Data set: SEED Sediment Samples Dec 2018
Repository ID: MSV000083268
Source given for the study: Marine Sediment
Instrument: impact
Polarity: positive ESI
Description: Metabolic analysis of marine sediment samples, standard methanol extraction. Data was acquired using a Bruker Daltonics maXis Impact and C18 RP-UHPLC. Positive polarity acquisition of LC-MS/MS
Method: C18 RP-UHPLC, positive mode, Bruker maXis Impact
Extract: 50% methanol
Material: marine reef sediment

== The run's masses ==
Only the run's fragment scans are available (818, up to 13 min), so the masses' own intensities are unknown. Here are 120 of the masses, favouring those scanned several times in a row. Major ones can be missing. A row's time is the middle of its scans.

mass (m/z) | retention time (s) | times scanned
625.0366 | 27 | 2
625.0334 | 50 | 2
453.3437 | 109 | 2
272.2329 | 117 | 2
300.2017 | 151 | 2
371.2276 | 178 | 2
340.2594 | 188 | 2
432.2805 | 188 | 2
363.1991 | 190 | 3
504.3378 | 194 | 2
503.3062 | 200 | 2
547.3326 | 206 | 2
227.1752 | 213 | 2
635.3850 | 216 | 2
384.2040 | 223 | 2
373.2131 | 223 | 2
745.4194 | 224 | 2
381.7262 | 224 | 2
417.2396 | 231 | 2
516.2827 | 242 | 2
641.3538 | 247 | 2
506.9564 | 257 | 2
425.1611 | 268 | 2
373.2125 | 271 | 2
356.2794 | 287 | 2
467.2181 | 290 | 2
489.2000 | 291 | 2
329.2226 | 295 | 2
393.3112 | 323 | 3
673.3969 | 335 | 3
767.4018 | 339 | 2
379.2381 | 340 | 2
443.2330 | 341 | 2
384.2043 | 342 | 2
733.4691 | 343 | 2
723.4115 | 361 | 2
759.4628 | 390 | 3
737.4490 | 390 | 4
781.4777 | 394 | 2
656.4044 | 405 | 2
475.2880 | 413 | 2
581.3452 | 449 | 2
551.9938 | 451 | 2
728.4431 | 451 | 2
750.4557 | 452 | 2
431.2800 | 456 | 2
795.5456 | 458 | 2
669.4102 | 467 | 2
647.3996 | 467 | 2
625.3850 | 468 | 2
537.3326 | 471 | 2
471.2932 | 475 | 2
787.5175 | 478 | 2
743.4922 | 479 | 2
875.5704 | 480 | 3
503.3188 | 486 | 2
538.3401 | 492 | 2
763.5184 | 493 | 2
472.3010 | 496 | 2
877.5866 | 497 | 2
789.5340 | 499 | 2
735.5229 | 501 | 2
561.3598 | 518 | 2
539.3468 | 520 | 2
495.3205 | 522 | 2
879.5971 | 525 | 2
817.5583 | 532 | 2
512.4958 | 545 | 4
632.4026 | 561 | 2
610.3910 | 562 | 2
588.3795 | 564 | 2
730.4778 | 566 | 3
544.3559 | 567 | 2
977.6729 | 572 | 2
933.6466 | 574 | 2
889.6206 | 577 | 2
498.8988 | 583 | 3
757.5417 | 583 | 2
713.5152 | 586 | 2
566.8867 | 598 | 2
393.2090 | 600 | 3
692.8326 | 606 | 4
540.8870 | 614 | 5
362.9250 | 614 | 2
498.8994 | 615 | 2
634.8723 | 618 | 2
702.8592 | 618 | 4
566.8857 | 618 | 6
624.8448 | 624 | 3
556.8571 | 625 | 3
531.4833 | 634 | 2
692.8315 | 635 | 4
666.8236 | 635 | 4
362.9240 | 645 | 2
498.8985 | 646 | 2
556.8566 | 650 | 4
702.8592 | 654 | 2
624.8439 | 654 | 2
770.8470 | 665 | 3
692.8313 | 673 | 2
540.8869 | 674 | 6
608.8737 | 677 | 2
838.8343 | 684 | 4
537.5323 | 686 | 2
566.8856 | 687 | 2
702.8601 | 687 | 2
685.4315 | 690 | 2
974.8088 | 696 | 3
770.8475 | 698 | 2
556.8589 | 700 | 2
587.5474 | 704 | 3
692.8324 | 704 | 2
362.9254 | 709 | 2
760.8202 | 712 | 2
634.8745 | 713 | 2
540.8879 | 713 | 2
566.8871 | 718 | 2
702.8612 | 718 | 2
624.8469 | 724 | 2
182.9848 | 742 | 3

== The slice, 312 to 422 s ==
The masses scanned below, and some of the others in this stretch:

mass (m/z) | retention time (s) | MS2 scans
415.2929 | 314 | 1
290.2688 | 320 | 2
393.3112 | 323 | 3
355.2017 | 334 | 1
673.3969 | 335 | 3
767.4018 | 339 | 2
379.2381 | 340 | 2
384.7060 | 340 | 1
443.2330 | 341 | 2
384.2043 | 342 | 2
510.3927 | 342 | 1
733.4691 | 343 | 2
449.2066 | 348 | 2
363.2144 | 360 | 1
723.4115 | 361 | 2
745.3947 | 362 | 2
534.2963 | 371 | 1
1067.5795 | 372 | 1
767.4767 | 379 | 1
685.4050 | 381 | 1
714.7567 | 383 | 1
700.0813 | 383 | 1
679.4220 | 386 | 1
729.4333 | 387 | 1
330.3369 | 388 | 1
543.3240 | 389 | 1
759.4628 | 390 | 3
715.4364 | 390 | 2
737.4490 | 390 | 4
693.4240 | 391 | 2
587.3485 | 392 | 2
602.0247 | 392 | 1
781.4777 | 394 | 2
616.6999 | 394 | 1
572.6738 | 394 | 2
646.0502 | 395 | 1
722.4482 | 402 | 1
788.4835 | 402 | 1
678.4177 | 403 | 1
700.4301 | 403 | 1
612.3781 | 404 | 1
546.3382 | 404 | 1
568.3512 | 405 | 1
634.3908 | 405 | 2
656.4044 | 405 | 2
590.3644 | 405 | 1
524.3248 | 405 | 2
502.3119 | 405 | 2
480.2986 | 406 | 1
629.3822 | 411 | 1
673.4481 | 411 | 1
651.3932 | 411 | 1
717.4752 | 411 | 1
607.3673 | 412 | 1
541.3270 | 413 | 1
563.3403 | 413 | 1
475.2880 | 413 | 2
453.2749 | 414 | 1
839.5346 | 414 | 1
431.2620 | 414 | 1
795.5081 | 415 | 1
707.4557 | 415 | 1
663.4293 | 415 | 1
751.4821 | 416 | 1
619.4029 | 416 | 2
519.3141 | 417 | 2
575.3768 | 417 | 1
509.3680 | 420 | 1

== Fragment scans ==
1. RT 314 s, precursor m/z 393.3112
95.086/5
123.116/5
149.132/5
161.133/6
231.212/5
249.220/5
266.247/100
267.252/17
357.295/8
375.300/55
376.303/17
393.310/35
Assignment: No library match. Tentative formulas, best first: C23H41N2O3+, score 0.95. If right, neutral C23H40N2O3, [M+H]+. If C23H41N2O3+: peaks explained: 375.300 C23H39N2O2+, 266.247 C17H32NO+, 249.220 C17H29O+, 149.132 C11H17+, 123.116 C9H15+, 95.086 C7H11+. Precursor loses H2O to 375.300.

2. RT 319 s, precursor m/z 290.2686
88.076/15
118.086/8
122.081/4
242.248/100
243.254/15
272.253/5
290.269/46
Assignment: Likely formula C16H35NO3 ([M+H]+, ion C16H36NO3+). (p = 0.81). Likely class: Organonitrogen compounds.
Annotated peaks: 290.269 C16H36NO3+ precursor; 242.248 C15H32NO+ (CH4O2 lost); 122.081 C4H12NO3+ (C12H24 lost); 118.086 C5H12NO2+ (C11H24O lost); 88.076 C4H10NO+
Possible structures for C16H35NO3 [M+H]+ (probability): N,N-bis(2-hydroxyethyl)dodecan-1-amine oxide, CCCCCCCCCCCC[N+]([O-])(CCO)CCO, p=0.46; none of these, p=0.54

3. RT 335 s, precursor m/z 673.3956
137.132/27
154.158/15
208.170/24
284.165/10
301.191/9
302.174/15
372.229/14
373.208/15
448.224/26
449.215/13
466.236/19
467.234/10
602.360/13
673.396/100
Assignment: Best ion formula, uncertain: C39H53N4O6+. (p = 0.59).
Annotated peaks: 673.396 C39H53N4O6+ precursor; 467.234 C30H31N2O3+; 373.208 C16H29N4O6+; 302.174 C18H24NO3+; 301.191 C18H25N2O2+; 284.165 C18H22NO2+; 208.170 C13H22NO+; 154.158 C10H20N+; 137.132 C10H17+

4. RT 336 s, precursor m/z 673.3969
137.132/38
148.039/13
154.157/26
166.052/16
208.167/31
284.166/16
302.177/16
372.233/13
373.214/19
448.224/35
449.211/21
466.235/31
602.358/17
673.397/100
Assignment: Best ion formula, uncertain: C39H53N4O6+. (p = 0.59).
Annotated peaks: 673.397 C39H53N4O6+ precursor; 602.358 C36H48N3O5+ (C3H5NO lost); 373.214 C24H27N3O+•; 372.233 C26H30NO+; 302.177 C21H22N2+•; 208.167 C11H20N4+•; 166.052 C11H6N2+•; 148.039 C8H6NO2+; 137.132 C10H17+

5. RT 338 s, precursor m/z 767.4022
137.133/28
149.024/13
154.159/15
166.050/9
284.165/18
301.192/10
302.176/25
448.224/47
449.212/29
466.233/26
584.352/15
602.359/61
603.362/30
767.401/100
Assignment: Likely formula C44H54N4O8 ([M+H]+, ion C44H55N4O8+). (p = 0.81).
Annotated peaks: 767.401 C44H55N4O8+ precursor; 602.359 C36H48N3O5+ (C8H7NO3 lost); 584.352 C41H46NO2+ (C3H9N3O6 lost); 466.233 C26H32N3O5+; 449.212 C31H29O3+; 302.176 C18H24NO3+; 301.192 C18H25N2O2+; 284.165 C18H22NO2+; 166.050 C8H8NO3+; 154.159 C10H20N+; 149.024 C8H5O3+; 137.133 C10H17+

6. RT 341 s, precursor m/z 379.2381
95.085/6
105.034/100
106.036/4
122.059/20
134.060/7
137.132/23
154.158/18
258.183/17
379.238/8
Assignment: [M+H]+ of C24H30N2O2; best candidate, uncertain: N-[(5-benzamido-1,3,3-trimethylcyclohexyl)methyl]benzamide, CC1(C)CC(NC(=O)c2ccccc2)CC(C)(CNC(=O)c2ccccc2)C1. (p = 0.65). Likely class: Benzene and substituted derivatives.
Annotated peaks: 379.238 C24H31N2O2+ precursor; 137.132 C10H17+; 134.060 C8H8NO+; 122.059 C7H8NO+; 105.034 C7H5O+; 95.085 C7H11+
Possible structures for C24H30N2O2 [M+H]+ (probability): N-[(5-benzamido-1,3,3-trimethylcyclohexyl)methyl]benzamide, CC1(C)CC(NC(=O)c2ccccc2)CC(C)(CNC(=O)c2ccccc2)C1, p=0.65; N-[4-(2-benzamidopropan-2-yl)-1-methylcyclohexyl]benzamide, CC1(NC(=O)c2ccccc2)CCC(C(C)(C)NC(=O)c2ccccc2)CC1, p=0.04; none of these, p=0.31

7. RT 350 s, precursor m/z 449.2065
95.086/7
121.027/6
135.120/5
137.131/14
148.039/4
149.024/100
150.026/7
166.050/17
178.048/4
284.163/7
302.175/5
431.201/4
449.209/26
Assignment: Best ion formula, uncertain: C26H29N2O5+. (p = 0.82).
Annotated peaks: 449.209 C26H29N2O5+ precursor; 302.175 C18H24NO3+ (C8H5NO2 lost); 284.163 C18H22NO2+ (C8H7NO3 lost); 166.050 C8H8NO3+; 149.024 C8H5O3+; 148.039 C8H6NO2+; 137.131 C10H17+; 121.027 C7H5O2+; 95.086 C7H11+

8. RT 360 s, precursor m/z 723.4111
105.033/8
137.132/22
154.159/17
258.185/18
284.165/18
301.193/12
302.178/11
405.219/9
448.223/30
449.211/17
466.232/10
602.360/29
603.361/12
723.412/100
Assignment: Likely formula C43H54N4O6 ([M+H]+, ion C43H55N4O6+). (p = 0.75).
Annotated peaks: 723.412 C43H55N4O6+ precursor; 466.232 C26H32N3O5+; 449.211 C31H29O3+; 448.223 C26H30N3O4+; 405.219 C28H27N3+•; 302.178 C21H22N2+•; 284.165 C18H22NO2+; 258.185 C17H24NO+; 154.159 C10H20N+; 137.132 C10H17+; 105.033 C7H5O+

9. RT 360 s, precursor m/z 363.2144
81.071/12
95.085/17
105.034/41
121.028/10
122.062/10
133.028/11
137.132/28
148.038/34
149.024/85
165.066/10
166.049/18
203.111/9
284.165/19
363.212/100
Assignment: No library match. No confident formula. Low-mass fragments fit 137.132 C10H17+, 95.085 C7H11+.

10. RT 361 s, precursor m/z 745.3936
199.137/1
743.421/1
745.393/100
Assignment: Appears at about the same time as scan 8, and the two masses fit one molecule, C43H54N4O6, as [M+H]+ there and [M+Na]+ here. The ion is then C43H54N4NaO6+.

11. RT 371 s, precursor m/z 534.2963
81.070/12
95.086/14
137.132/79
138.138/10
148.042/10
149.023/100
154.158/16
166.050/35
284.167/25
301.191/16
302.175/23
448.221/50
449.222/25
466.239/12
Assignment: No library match. Tentative formulas, best first: C31H40N3O5+, score 0.23. Low-mass fragments fit 137.132 C10H17+, 81.070 C6H9+.

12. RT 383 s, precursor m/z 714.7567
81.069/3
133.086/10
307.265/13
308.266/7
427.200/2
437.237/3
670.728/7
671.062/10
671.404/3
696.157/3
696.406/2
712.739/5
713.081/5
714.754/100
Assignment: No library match. No confident formula. Low-mass fragments fit 133.086 C6H13O3+.

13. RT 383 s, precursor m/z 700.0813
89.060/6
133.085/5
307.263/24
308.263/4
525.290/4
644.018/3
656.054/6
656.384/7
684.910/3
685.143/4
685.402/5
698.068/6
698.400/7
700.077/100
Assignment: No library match. No confident formula. Precursor loses C4H8 to 644.018. Low-mass fragments fit 133.085 C6H13O3+, 89.060 C4H9O2+.

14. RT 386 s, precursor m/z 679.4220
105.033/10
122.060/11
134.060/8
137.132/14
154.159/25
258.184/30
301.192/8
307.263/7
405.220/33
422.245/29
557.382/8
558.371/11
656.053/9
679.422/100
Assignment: Likely formula C42H54N4O4 ([M+H]+, ion C42H55N4O4+). (p = 0.76).
Annotated peaks: 679.422 C42H55N4O4+ precursor; 557.382 C35H49N4O2+ (C7H6O2 lost); 405.220 C30H29O+; 307.263 C20H35O2+; 301.192 C18H25N2O2+; 258.184 C17H24NO+; 154.159 C10H20N+; 137.132 C10H17+; 134.060 C8H8NO+; 122.060 C7H8NO+; 105.033 C7H5O+

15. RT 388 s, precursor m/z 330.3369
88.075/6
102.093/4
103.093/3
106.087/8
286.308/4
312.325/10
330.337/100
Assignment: Composition C20H44NO2+; not identified further. A better scan would help confirm this.

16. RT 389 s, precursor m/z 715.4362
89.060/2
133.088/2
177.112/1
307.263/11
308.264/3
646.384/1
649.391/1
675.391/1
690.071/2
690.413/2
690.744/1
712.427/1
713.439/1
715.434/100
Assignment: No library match. No confident formula. Low-mass fragments fit 89.060 C4H9O2+.

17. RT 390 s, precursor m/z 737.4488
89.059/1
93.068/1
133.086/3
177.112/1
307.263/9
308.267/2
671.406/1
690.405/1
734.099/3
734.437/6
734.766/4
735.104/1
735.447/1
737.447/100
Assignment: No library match. No confident formula. Low-mass fragments fit 133.086 C6H13O3+, 89.059 C4H9O2+.

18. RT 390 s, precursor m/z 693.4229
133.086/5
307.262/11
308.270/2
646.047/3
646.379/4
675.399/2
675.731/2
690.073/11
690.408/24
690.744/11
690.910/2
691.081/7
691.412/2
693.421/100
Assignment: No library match. No confident formula. Low-mass fragments fit 133.086 C6H13O3+.

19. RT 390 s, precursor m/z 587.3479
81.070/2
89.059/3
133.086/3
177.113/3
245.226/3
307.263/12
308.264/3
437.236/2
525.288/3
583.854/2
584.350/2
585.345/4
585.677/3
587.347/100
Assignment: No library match. No confident formula. Low-mass fragments fit 133.086 C6H13O3+, 81.070 C6H9+.

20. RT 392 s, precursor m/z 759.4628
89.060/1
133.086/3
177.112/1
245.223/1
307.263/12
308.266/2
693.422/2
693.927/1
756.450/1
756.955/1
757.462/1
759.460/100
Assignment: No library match. No confident formula. Low-mass fragments fit 133.086 C6H13O3+, 89.060 C4H9O2+.

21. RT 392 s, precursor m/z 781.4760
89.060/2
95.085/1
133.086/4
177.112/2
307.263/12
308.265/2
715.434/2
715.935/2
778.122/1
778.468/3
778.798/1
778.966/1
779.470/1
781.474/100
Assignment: Best ion formula, uncertain: C42H69O13+. A better scan would help confirm this. (p = 0.66).
Annotated peaks: 307.263 C20H35O2+; 177.112 C8H17O4+; 133.086 C6H13O3+; 95.085 C7H11+; 89.060 C4H9O2+

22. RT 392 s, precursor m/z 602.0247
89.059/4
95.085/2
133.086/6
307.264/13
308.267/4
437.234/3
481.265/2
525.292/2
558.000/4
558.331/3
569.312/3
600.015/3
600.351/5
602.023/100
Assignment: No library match. No confident formula. Low-mass fragments fit 133.086 C6H13O3+, 95.085 C7H11+, 89.059 C4H9O2+.

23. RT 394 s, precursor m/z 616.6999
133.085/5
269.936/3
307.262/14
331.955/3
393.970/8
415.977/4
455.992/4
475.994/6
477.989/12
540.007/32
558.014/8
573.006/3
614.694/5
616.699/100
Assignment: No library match. No confident formula. Low-mass fragments fit 133.085 C6H13O3+.

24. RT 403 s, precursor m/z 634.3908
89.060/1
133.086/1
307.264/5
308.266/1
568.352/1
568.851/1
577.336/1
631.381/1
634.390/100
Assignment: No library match. No confident formula. Low-mass fragments fit 133.086 C6H13O3+, 89.060 C4H9O2+.

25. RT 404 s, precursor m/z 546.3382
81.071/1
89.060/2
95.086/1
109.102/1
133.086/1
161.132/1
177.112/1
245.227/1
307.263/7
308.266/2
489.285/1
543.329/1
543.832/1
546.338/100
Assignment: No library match. No confident formula. Low-mass fragments fit 161.132 C12H17+, 133.086 C6H13O3+, 109.102 C8H13+, 95.086 C7H11+.

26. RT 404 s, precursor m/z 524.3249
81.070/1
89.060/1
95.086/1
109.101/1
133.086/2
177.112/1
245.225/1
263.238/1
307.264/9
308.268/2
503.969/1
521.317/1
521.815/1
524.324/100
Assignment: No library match. No confident formula. Low-mass fragments fit 133.086 C6H13O3+, 109.101 C8H13+, 95.086 C7H11+, 89.060 C4H9O2+.

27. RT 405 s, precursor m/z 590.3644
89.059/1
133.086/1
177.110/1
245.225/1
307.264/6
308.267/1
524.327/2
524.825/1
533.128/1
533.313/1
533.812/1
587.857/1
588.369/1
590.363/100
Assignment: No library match. No confident formula. Low-mass fragments fit 133.086 C6H13O3+, 89.059 C4H9O2+.

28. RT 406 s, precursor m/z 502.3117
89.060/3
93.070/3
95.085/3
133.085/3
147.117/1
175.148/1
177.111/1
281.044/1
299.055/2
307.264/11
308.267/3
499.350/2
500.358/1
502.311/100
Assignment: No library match. No confident formula. Low-mass fragments fit 95.085 C7H11+, 93.070 C7H9+, 89.060 C4H9O2+.

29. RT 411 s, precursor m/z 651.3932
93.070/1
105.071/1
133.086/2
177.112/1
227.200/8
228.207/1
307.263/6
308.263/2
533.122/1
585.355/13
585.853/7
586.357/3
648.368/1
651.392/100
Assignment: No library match. No confident formula. Low-mass fragments fit 133.086 C6H13O3+, 93.070 C7H9+.

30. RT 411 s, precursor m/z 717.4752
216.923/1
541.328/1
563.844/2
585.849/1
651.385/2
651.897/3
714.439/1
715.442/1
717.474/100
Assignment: Best ion formula, uncertain: C44H66N2O4P+. A better scan would help confirm this.

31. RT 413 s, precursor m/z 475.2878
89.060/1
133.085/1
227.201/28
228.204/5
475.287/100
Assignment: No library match. Tentative formulas, best first: C28H43O4S+, score 0.47.

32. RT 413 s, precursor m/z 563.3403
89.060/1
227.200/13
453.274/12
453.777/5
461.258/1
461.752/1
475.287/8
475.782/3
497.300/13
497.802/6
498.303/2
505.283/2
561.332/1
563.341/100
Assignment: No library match. No confident formula. Low-mass fragments fit 89.060 C4H9O2+.

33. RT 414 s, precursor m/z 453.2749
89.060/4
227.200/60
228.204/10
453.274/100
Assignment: [M+H]+ of C27H36N2O4; best candidate, uncertain: Repaglinide, CCOc1cc(CC(=O)NC(CC(C)C)c2ccccc2N2CCCCC2)ccc1C(=O)O. A better scan would help confirm this. (p = 0.56).
Annotated peaks: 453.274 C27H37N2O4+ precursor; 227.200 C14H27O2+
Possible structures for C27H36N2O4 [M+H]+ (probability): Repaglinide, CCOc1cc(CC(=O)NC(CC(C)C)c2ccccc2N2CCCCC2)ccc1C(=O)O, p=0.56; none of these, p=0.44

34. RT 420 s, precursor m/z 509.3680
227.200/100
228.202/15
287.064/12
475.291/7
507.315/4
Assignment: Best ion formula, uncertain: C26H53O9+. A better scan would help confirm this. (p = 0.72).
Annotated peaks: 227.200 C14H27O2+
Possible structures for C26H52O9 [M+H]+ (probability): CCCCCCCCCCCC(=O)OCCOCCOCCOCCOCCOCCOCCO, p=0.29; none of these, p=0.71

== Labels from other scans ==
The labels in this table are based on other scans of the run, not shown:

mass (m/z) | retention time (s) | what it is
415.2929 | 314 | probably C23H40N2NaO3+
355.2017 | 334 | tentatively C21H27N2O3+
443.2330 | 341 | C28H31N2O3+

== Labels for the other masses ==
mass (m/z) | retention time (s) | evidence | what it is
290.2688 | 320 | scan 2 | probably C16H35NO3 [M+H]+
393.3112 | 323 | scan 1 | unknown
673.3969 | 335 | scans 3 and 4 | tentatively C39H53N4O6+
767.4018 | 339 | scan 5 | probably C44H54N4O8 [M+H]+
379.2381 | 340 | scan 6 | tentatively N-[(5-benzamido-1,3,3-trimethylcyclohexyl)methyl]benzamide, C24H30N2O2 [M+H]+, usually a lab contaminant
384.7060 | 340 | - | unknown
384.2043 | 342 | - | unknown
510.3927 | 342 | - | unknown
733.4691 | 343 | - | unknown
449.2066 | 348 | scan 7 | tentatively C26H29N2O5+
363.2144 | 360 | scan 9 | unknown
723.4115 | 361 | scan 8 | probably C43H54N4O6 [M+H]+
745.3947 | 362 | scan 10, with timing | probably [M+Na]+ of the molecule that gives 723.4115 (C43H54N4O6)
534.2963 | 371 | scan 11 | unknown
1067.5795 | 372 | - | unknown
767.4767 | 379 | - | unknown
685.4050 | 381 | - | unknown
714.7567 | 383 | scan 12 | unknown
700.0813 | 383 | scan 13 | unknown
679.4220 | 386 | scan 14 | probably C42H54N4O4 [M+H]+
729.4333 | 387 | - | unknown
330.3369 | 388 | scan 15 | probably C20H44NO2+
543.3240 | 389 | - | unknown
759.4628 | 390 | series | likely an ethoxylated polymer, in a series with steps of C2H4O
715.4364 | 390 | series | likely an ethoxylated polymer, in a series with steps of C2H4O
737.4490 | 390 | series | likely an ethoxylated polymer, in a series with steps of C2H4O
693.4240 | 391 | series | likely an ethoxylated polymer, in a series with steps of C2H4O
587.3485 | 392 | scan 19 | unknown
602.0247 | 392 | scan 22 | unknown
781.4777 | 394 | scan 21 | tentatively C42H69O13+, in a PEG-type series, so probably a contaminant
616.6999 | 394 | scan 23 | unknown
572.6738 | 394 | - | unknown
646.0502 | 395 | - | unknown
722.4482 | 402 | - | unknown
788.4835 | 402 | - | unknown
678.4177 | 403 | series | likely an ethoxylated polymer, in a series with steps of C2H4O
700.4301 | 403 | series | likely an ethoxylated polymer, in a series with steps of C2H4O
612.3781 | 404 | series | likely an ethoxylated polymer, in a series with steps of C2H4O
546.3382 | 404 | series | likely an ethoxylated polymer, in a series with steps of C2H4O
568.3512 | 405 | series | likely an ethoxylated polymer, in a series with steps of C2H4O
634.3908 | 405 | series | likely an ethoxylated polymer, in a series with steps of C2H4O
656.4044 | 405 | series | likely an ethoxylated polymer, in a series with steps of C2H4O
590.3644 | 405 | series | likely an ethoxylated polymer, in a series with steps of C2H4O
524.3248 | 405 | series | likely an ethoxylated polymer, in a series with steps of C2H4O
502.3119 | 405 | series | likely an ethoxylated polymer, in a series with steps of C2H4O
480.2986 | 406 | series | likely an ethoxylated polymer, in a series with steps of C2H4O
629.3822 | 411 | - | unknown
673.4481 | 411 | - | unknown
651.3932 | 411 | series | likely an ethoxylated polymer, in a series with steps of C2H4O
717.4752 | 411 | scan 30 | tentatively C44H66N2O4P+
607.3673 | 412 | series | likely an ethoxylated polymer, in a series with steps of C2H4O
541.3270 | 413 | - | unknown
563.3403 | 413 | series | likely an ethoxylated polymer, in a series with steps of C2H4O
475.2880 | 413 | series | likely an ethoxylated polymer, in a series with steps of C2H4O
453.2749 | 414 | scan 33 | tentatively Repaglinide, C27H36N2O4 [M+H]+
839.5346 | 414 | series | likely an ethoxylated polymer, in a series with steps of C2H4O
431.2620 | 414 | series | likely an ethoxylated polymer, in a series with steps of C2H4O
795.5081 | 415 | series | likely an ethoxylated polymer, in a series with steps of C2H4O
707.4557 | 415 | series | likely an ethoxylated polymer, in a series with steps of C2H4O
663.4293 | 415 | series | likely an ethoxylated polymer, in a series with steps of C2H4O
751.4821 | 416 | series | likely an ethoxylated polymer, in a series with steps of C2H4O
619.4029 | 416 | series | likely an ethoxylated polymer, in a series with steps of C2H4O
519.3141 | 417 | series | likely an ethoxylated polymer, in a series with steps of C2H4O
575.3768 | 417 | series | likely an ethoxylated polymer, in a series with steps of C2H4O
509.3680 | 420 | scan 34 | tentatively C26H53O9+

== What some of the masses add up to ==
- At 361 s, 2 masses probably come from one molecule, C43H54N4O6: 723.4115 [M+H]+ and 745.3947 [M+Na]+.